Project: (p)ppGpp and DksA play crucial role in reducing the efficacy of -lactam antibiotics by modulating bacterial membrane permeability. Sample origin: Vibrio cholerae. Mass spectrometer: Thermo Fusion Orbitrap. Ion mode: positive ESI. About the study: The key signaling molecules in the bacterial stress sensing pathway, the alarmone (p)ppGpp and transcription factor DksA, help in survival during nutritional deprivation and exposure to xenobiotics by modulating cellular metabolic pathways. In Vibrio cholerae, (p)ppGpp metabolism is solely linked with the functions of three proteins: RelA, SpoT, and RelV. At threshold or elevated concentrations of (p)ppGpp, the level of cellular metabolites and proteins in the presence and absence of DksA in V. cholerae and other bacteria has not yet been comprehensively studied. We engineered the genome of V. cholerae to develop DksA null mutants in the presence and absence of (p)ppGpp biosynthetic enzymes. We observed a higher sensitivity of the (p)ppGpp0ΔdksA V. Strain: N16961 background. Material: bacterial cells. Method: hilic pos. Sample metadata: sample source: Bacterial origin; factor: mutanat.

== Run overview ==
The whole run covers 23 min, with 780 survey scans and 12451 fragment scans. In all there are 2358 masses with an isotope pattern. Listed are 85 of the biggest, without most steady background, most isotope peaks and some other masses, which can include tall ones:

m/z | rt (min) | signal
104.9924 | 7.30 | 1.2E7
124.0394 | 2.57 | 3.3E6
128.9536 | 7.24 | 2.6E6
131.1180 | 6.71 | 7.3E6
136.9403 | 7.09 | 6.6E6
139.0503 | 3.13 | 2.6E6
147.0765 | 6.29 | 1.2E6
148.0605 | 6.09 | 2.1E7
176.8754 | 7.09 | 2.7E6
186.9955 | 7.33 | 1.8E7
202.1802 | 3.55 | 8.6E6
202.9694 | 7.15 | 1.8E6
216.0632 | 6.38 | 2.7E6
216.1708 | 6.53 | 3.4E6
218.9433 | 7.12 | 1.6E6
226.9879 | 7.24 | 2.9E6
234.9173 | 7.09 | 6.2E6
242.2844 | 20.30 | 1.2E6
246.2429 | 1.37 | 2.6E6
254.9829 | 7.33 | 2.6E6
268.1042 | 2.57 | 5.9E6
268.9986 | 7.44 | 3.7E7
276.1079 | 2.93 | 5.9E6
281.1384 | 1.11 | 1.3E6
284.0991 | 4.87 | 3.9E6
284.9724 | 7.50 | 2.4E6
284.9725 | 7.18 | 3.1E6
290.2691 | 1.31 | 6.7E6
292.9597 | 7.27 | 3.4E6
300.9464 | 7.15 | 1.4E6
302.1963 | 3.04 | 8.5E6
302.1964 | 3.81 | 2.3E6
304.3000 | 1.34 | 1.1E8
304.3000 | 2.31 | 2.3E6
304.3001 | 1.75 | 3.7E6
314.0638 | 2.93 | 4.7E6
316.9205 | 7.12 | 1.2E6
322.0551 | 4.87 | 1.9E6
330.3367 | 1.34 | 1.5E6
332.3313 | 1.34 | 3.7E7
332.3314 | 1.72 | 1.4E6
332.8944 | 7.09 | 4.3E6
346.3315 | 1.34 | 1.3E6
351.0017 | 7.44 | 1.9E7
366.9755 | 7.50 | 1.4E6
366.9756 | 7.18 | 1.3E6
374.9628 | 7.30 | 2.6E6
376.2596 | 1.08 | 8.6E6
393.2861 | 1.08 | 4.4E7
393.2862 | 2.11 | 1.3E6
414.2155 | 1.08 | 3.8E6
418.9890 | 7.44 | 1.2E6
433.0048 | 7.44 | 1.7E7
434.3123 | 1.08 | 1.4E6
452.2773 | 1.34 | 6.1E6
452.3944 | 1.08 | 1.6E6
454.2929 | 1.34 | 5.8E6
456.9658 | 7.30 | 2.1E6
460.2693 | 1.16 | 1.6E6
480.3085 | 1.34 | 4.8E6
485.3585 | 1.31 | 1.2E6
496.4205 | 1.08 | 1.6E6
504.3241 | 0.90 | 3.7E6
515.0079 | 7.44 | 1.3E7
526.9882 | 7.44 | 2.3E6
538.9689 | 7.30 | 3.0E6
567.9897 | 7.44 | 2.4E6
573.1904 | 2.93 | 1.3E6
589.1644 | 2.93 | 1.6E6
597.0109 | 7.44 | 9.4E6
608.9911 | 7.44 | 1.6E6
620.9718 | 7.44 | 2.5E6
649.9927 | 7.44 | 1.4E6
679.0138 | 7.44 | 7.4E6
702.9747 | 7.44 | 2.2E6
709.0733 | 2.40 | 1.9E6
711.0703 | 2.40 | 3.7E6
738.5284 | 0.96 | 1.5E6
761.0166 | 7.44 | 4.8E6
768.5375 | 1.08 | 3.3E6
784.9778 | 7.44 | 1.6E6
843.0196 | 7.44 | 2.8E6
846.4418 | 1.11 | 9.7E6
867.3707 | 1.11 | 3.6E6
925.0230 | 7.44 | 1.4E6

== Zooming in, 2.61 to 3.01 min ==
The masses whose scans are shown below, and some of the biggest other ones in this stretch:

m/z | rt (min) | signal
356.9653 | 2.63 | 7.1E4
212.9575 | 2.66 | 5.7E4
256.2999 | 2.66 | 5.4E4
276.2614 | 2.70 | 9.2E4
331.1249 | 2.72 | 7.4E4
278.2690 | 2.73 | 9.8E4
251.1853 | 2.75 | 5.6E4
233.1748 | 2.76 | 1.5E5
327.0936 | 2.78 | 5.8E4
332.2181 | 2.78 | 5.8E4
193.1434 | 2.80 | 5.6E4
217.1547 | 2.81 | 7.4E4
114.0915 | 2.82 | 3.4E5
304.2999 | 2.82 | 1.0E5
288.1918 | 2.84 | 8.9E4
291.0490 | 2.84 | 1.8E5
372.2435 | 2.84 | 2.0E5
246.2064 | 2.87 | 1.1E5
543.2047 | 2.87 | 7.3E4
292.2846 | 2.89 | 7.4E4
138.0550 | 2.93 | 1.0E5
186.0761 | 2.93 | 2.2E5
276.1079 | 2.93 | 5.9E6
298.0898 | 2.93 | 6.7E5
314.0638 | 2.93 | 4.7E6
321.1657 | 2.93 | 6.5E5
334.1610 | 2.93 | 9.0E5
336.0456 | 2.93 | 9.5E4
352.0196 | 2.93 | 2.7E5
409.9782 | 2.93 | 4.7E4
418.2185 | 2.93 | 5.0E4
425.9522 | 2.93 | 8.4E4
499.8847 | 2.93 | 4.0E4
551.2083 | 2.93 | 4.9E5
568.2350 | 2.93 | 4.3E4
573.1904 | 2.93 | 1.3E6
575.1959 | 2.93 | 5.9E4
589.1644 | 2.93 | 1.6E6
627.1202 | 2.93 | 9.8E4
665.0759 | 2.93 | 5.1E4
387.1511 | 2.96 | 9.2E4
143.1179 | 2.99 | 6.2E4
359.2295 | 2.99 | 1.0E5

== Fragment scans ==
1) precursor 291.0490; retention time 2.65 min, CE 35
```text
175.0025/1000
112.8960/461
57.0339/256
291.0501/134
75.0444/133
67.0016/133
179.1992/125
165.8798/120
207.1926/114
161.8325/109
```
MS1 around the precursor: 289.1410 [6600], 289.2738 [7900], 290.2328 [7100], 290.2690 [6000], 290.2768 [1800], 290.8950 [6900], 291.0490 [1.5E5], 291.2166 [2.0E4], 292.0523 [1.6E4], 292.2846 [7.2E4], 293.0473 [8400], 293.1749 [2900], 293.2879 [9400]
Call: No confident match or formula.

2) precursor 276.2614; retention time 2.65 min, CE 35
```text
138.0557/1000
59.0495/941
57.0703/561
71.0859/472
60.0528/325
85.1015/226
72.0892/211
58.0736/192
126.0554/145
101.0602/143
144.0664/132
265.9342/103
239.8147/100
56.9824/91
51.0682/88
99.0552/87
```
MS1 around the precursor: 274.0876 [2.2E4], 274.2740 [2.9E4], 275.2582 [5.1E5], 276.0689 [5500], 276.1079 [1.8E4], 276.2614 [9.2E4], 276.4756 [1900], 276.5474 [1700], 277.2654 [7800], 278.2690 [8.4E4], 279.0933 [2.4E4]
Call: Likely formula C16H34O3 ([M+H]+, ion C16H35O3+). What was isolated is the M+1 isotope of that ion.

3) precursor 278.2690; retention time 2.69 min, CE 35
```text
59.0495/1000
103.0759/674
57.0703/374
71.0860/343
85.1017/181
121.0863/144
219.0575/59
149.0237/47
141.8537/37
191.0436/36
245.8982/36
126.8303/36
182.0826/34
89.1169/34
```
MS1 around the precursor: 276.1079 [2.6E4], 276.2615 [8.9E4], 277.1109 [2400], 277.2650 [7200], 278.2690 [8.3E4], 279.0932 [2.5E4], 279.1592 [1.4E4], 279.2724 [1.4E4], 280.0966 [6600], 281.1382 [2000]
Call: [M+NH4]+ of C15H32O3; a weak lead is 1-[2-(2-methoxyethoxy)ethoxy]decane, CCCCCCCCCCOCCOCCOC or something close to it. Likely class: Organooxygen compounds.
Peaks:
121.0863 C5H13O3+ (loss of C10H23N)
103.0759 C5H11O2+
85.1017 C6H13+
71.0860 C5H11+
59.0495 C3H7O+
57.0703 C4H9+

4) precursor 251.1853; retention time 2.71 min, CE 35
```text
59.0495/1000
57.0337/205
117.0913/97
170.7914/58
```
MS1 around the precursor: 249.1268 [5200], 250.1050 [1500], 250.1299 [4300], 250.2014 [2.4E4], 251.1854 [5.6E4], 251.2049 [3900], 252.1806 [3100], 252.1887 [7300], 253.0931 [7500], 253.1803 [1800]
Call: [M+H]+ of C12H26O5; a weak lead is Tetrapropylene glycol, CC(O)COC(C)COC(C)COC(C)CO or something close to it. Likely class: Organooxygen compounds.
Peaks:
117.0913 C6H13O2+ (loss of C6H14O3)
59.0495 C3H7O+ (loss of C9H20O4)
57.0337 C3H5O+
Structure candidates for C12H26O5 [M+H]+, most likely first:
Tetrapropylene glycol, CC(O)COC(C)COC(C)COC(C)CO (38%)
CC(O)COCC(C)OC(C)COCC(C)O (7%)
1-[2-[2-(2-hydroxypropoxy)propoxy]propoxy]propan-2-ol, CC(O)COCC(C)OCC(C)OCC(C)O (6%)
3-[3-[3-(3-hydroxypropoxy)propoxy]propoxy]propan-1-ol, OCCCOCCCOCCCOCCCO (4%)
not listed (45%)

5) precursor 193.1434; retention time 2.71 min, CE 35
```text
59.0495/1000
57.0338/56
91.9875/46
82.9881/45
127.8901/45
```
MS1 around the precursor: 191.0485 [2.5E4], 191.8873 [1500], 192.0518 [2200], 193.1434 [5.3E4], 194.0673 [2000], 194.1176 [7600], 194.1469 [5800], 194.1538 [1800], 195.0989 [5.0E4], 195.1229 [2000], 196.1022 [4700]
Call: Likely formula C9H20O4 ([M+H]+, ion C9H21O4+).
Peaks:
59.0495 C3H7O+ (loss of C6H14O3)
57.0338 C3H5O+

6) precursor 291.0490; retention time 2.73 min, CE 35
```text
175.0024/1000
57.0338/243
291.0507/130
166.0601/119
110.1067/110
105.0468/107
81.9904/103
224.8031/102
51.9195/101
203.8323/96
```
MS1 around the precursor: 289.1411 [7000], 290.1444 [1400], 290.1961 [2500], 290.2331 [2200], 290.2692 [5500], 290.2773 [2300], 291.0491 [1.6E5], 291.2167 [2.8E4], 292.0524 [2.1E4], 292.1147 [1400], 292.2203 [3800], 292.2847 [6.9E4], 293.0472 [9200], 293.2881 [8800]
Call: Formula candidates: C8H12N4O6P+, score 0.19.

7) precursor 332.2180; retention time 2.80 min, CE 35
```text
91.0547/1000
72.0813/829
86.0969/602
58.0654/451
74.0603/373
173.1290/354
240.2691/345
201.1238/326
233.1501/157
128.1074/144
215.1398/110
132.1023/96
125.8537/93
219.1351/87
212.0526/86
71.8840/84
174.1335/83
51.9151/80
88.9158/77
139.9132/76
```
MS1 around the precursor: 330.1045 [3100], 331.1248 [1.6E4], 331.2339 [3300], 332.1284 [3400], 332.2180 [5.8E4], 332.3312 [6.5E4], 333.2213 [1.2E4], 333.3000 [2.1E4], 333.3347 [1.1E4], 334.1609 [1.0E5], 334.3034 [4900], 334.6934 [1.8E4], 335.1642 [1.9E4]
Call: Likely formula C15H29N3O5 ([M+H]+, ion C15H30N3O5+).
Peaks:
233.1501 C10H21N2O4+ (loss of C5H9NO)
219.1351 C9H19N2O4+ (loss of C6H11NO)
215.1398 C10H19N2O3+ (loss of C5H11NO2)
201.1238 C9H17N2O3+ (loss of C6H13NO2)
173.1290 C8H17N2O2+ (loss of C7H13NO3)
132.1023 C6H14NO2+
128.1074 C7H14NO+
91.0547 C7H7+
86.0969 C5H12N+
74.0603 C3H8NO+
72.0813 C4H10N+
58.0654 C3H8N+
Structure candidates for C15H29N3O5 [M+H]+, most likely first:
Ile-Thr-Val, CCC(C)C(N)C(=O)NC(C(=O)NC(C(=O)O)C(C)C)C(C)O (50%)
Leu-Thr-Val, CC(C)CC(N)C(=O)NC(C(=O)NC(C(=O)O)C(C)C)C(C)O (8%)
not listed (42%)

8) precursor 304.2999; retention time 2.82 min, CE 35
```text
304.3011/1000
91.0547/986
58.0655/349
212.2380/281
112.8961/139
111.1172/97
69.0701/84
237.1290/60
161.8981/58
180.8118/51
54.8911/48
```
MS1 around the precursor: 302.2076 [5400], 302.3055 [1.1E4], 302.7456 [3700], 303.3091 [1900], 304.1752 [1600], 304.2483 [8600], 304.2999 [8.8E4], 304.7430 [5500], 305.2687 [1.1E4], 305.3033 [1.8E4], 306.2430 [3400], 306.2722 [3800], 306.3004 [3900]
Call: [M]+ of C21H38N: Benzododecinium, CCCCCCCCCCCC[N+](C)(C)Cc1ccccc1, or an isomer much like it. Likely class: Benzene and substituted derivatives.
Peaks:
304.3011 precursor
212.2380 C14H30N+ (loss of C7H8)
111.1172 C8H15+ (loss of C13H23N)
91.0547 C7H7+
69.0701 C5H9+
58.0655 C3H8N+

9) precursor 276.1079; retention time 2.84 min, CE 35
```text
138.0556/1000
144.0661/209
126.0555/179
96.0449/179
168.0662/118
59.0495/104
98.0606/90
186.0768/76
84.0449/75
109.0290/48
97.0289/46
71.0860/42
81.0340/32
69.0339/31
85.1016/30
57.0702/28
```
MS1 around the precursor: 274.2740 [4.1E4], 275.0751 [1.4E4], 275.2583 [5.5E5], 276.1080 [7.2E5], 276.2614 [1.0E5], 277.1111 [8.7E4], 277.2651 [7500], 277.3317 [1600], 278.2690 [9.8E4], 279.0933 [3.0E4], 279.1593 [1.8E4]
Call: Composition C11H18NO7+; not identified further. Likely class: Organooxygen compounds.
Peaks:
186.0768 C8H12NO4+ (loss of C3H6O3)
168.0662 C8H10NO3+ (loss of C3H8O4)
144.0661 C6H10NO3+ (loss of C5H8O4)
138.0556 C7H8NO2+ (loss of C4H10O5)
126.0555 C6H8NO2+ (loss of C5H10O5)
109.0290 C6H5O2+ (loss of C5H13NO5)
98.0606 C5H8NO+ (loss of C6H10O6)
97.0289 C5H5O2+ (loss of C6H13NO5)
96.0449 C5H6NO+ (loss of C6H12O6)
84.0449 C4H6NO+ (loss of C7H12O6)
71.0860 C5H11+
59.0495 C3H7O+

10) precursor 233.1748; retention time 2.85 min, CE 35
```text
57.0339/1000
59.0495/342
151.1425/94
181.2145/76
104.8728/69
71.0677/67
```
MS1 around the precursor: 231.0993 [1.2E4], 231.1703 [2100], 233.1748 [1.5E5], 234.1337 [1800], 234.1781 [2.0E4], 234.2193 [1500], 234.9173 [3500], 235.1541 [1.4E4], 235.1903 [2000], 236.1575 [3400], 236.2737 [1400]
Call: Composition C12H25O4+; not identified further.
Peaks:
59.0495 C3H7O+ (loss of C9H18O3)
57.0339 C3H5O+ (loss of C9H20O3)
Structure candidates, most likely first:
Tetrapropylene glycol, CC(O)COC(C)COC(C)COC(C)CO as [M+H-H2O]+ (6%)
CC=COCC(C)OCC(C)OCC(C)O as [M+H]+ (5%)
CC=COC(C)COCC(C)OCC(C)O as [M+H]+ (in silico) (5%)
3-[3-(3-prop-2-enoxypropoxy)propoxy]propan-1-ol, C=CCOCCCOCCCOCCCO as [M+H]+ (4%)
not listed (80%)

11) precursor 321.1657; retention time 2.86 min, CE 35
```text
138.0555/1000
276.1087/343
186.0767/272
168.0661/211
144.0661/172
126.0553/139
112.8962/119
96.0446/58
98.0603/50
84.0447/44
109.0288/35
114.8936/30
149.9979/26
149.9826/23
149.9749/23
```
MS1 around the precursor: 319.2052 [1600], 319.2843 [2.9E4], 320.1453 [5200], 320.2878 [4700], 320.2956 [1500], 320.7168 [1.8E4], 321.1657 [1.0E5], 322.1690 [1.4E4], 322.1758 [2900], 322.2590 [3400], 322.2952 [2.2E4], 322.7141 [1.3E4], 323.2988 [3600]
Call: Composition C13H25N2O7+; not identified further. Likely class: Organooxygen compounds.
Peaks:
276.1087 C11H18NO7+ (loss of C2H7N)
186.0767 C8H12NO4+ (loss of C5H13NO3)
168.0661 C8H10NO3+
144.0661 C6H10NO3+ (loss of C7H15NO4)
138.0555 C7H8NO2+
126.0553 C6H8NO2+ (loss of C7H17NO5)
98.0603 C5H8NO+
96.0446 C5H6NO+
84.0447 C4H6NO+

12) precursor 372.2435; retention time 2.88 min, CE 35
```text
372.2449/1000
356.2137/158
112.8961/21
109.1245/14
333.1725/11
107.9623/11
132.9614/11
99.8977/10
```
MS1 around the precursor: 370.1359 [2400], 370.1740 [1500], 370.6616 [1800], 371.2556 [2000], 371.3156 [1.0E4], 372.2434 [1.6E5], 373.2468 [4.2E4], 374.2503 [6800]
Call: Composition C25H30N3+; not identified further. Likely class: Diazanaphthalenes.
Peaks:
372.2449 precursor
356.2137 C24H26N3+ (loss of CH4)

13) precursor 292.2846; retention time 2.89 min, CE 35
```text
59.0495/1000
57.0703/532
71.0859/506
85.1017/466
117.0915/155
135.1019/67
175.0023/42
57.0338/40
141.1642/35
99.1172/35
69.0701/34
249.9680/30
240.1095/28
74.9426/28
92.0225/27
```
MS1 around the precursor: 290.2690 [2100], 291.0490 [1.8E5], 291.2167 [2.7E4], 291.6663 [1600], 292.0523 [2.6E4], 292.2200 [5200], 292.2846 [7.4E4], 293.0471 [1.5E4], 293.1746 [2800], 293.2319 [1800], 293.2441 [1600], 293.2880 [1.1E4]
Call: Likely formula C16H34O3 ([M+NH4]+, ion C16H38NO3+).
Peaks:
135.1019 C6H15O3+ (loss of C10H23N)
117.0915 C6H13O2+
85.1017 C6H13+
71.0859 C5H11+
59.0495 C3H7O+
57.0703 C4H9+

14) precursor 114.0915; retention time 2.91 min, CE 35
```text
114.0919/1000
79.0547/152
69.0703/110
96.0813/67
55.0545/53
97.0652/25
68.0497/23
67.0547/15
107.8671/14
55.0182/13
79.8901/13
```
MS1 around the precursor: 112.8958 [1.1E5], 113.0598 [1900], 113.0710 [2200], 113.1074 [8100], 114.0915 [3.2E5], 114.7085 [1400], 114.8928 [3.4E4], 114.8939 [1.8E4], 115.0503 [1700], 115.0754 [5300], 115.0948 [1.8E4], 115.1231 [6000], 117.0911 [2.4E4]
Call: Composition C6H12NO+; not identified further.
Peaks:
114.0919 precursor
97.0652 C6H9O+ (loss of NH3)
96.0813 C6H10N+ (loss of H2O)
79.0547 C6H7+ (loss of H2O + NH3)
69.0703 C5H9+ (loss of CH3NO)
68.0497 C4H6N+ (loss of C2H6O)
67.0547 C5H7+ (loss of CH5NO)
55.0545 C4H7+ (loss of C2H5NO)
55.0182 C3H3O+ (loss of C3H9N)

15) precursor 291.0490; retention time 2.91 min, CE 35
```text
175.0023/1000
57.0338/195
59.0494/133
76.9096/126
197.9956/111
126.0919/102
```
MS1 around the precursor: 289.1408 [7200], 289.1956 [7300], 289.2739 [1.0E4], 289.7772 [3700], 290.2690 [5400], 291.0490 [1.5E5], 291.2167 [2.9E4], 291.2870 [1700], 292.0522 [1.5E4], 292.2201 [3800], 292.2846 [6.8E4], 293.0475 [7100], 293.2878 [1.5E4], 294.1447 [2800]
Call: Best formula C8H11N4O6P as [M+H]+; not identified further.
Peaks:
197.9956 C7H5NO4P+ (loss of CH7N3O2)
126.0919 C7H12NO+ (loss of CN3O5P)
59.0494 C3H7O+
57.0338 C3H5O+

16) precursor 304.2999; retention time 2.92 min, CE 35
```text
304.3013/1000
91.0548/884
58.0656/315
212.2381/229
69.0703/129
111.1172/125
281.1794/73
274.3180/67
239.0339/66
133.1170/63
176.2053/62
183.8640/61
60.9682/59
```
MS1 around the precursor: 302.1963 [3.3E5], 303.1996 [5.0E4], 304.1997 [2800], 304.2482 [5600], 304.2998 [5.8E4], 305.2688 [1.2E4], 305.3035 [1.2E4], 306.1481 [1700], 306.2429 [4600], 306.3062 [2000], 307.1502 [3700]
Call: [M]+ of C21H38N: Benzododecinium, CCCCCCCCCCCC[N+](C)(C)Cc1ccccc1, or an isomer much like it. Likely class: Benzene and substituted derivatives.
Peaks:
304.3013 precursor
212.2381 C14H30N+ (loss of C7H8)
111.1172 C8H15+ (loss of C13H23N)
91.0548 C7H7+
69.0703 C5H9+
58.0656 C3H8N+

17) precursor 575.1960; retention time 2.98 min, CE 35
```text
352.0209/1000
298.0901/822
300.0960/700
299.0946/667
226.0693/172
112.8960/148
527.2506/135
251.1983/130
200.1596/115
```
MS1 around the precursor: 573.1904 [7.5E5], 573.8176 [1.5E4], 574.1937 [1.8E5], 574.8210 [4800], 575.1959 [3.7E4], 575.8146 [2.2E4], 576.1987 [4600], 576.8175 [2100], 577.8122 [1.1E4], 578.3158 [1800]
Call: Not annotated.

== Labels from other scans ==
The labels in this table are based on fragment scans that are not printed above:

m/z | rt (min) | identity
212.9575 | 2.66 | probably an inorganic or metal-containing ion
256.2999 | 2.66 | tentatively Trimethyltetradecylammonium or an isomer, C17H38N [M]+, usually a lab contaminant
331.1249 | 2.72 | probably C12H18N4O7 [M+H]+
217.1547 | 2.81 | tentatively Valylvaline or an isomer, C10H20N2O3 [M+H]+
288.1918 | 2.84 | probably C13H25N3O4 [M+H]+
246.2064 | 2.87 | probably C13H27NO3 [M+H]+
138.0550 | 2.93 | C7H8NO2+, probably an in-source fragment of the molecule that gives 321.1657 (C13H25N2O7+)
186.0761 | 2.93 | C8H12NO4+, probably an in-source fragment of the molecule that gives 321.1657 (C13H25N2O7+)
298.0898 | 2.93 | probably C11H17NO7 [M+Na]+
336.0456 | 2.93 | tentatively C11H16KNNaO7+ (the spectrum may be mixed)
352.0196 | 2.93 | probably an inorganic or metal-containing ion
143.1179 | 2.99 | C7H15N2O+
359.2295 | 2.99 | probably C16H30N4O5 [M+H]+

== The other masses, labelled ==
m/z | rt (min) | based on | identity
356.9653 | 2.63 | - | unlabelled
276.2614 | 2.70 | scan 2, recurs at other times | perhaps an isotope peak of C16H35O3+ (perhaps background, or a peak's tail)
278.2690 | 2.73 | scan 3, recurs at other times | tentatively 1-[2-(2-methoxyethoxy)ethoxy]decane or an isomer, C15H32O3 [M+NH4]+, usually a lab contaminant (perhaps background, or a peak's tail)
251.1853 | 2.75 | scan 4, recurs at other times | tentatively Tetrapropylene glycol or an isomer, C12H26O5 [M+H]+, usually a lab contaminant (perhaps background, or a peak's tail)
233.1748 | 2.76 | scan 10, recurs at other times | C12H25O4+ (perhaps background, or a peak's tail)
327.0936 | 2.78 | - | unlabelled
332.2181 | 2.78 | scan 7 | probably C15H29N3O5 [M+H]+
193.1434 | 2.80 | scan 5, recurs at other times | probably C9H20O4 [M+H]+ (perhaps background, or a peak's tail)
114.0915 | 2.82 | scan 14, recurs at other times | C6H12NO+ (perhaps background, or a peak's tail)
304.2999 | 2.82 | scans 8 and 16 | Benzododecinium or an isomer, C21H38N [M]+, usually a lab contaminant
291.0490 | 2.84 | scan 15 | probably C8H11N4O6P [M+H]+
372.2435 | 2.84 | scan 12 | C25H30N3+
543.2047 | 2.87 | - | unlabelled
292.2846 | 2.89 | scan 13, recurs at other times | probably C16H34O3 [M+NH4]+ (perhaps background, or a peak's tail)
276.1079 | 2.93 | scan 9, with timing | probably [M+H]+ of the molecule that gives 298.0898 (C11H17NO7)
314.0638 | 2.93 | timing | probably [M+K]+ of the molecule that gives 298.0898 (C11H17NO7)
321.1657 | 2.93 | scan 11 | C13H25N2O7+
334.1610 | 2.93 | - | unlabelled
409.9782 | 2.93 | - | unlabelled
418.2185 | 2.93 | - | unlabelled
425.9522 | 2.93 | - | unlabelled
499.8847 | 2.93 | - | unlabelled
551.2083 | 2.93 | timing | probably [2M+H]+ of the molecule that gives 298.0898 (C11H17NO7)
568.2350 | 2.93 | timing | probably [2M+NH4]+ of the molecule that gives 298.0898 (C11H17NO7)
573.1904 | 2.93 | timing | probably [2M+Na]+ of the molecule that gives 298.0898 (C11H17NO7)
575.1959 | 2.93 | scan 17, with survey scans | probably an isotope peak of 573.1904
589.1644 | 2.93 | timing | probably [2M+K]+ of the molecule that gives 298.0898 (C11H17NO7)
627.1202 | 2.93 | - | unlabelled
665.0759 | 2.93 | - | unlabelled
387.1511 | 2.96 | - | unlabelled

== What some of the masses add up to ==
- At 2.93 min, 7 masses probably come from one molecule, C11H17NO7: 298.0898 [M+Na]+, 276.1079 [M+H]+, 314.0638 [M+K]+, 551.2083 [2M+H]+, 573.1904 [2M+Na]+, 568.2350 [2M+NH4]+ and 589.1644 [2M+K]+.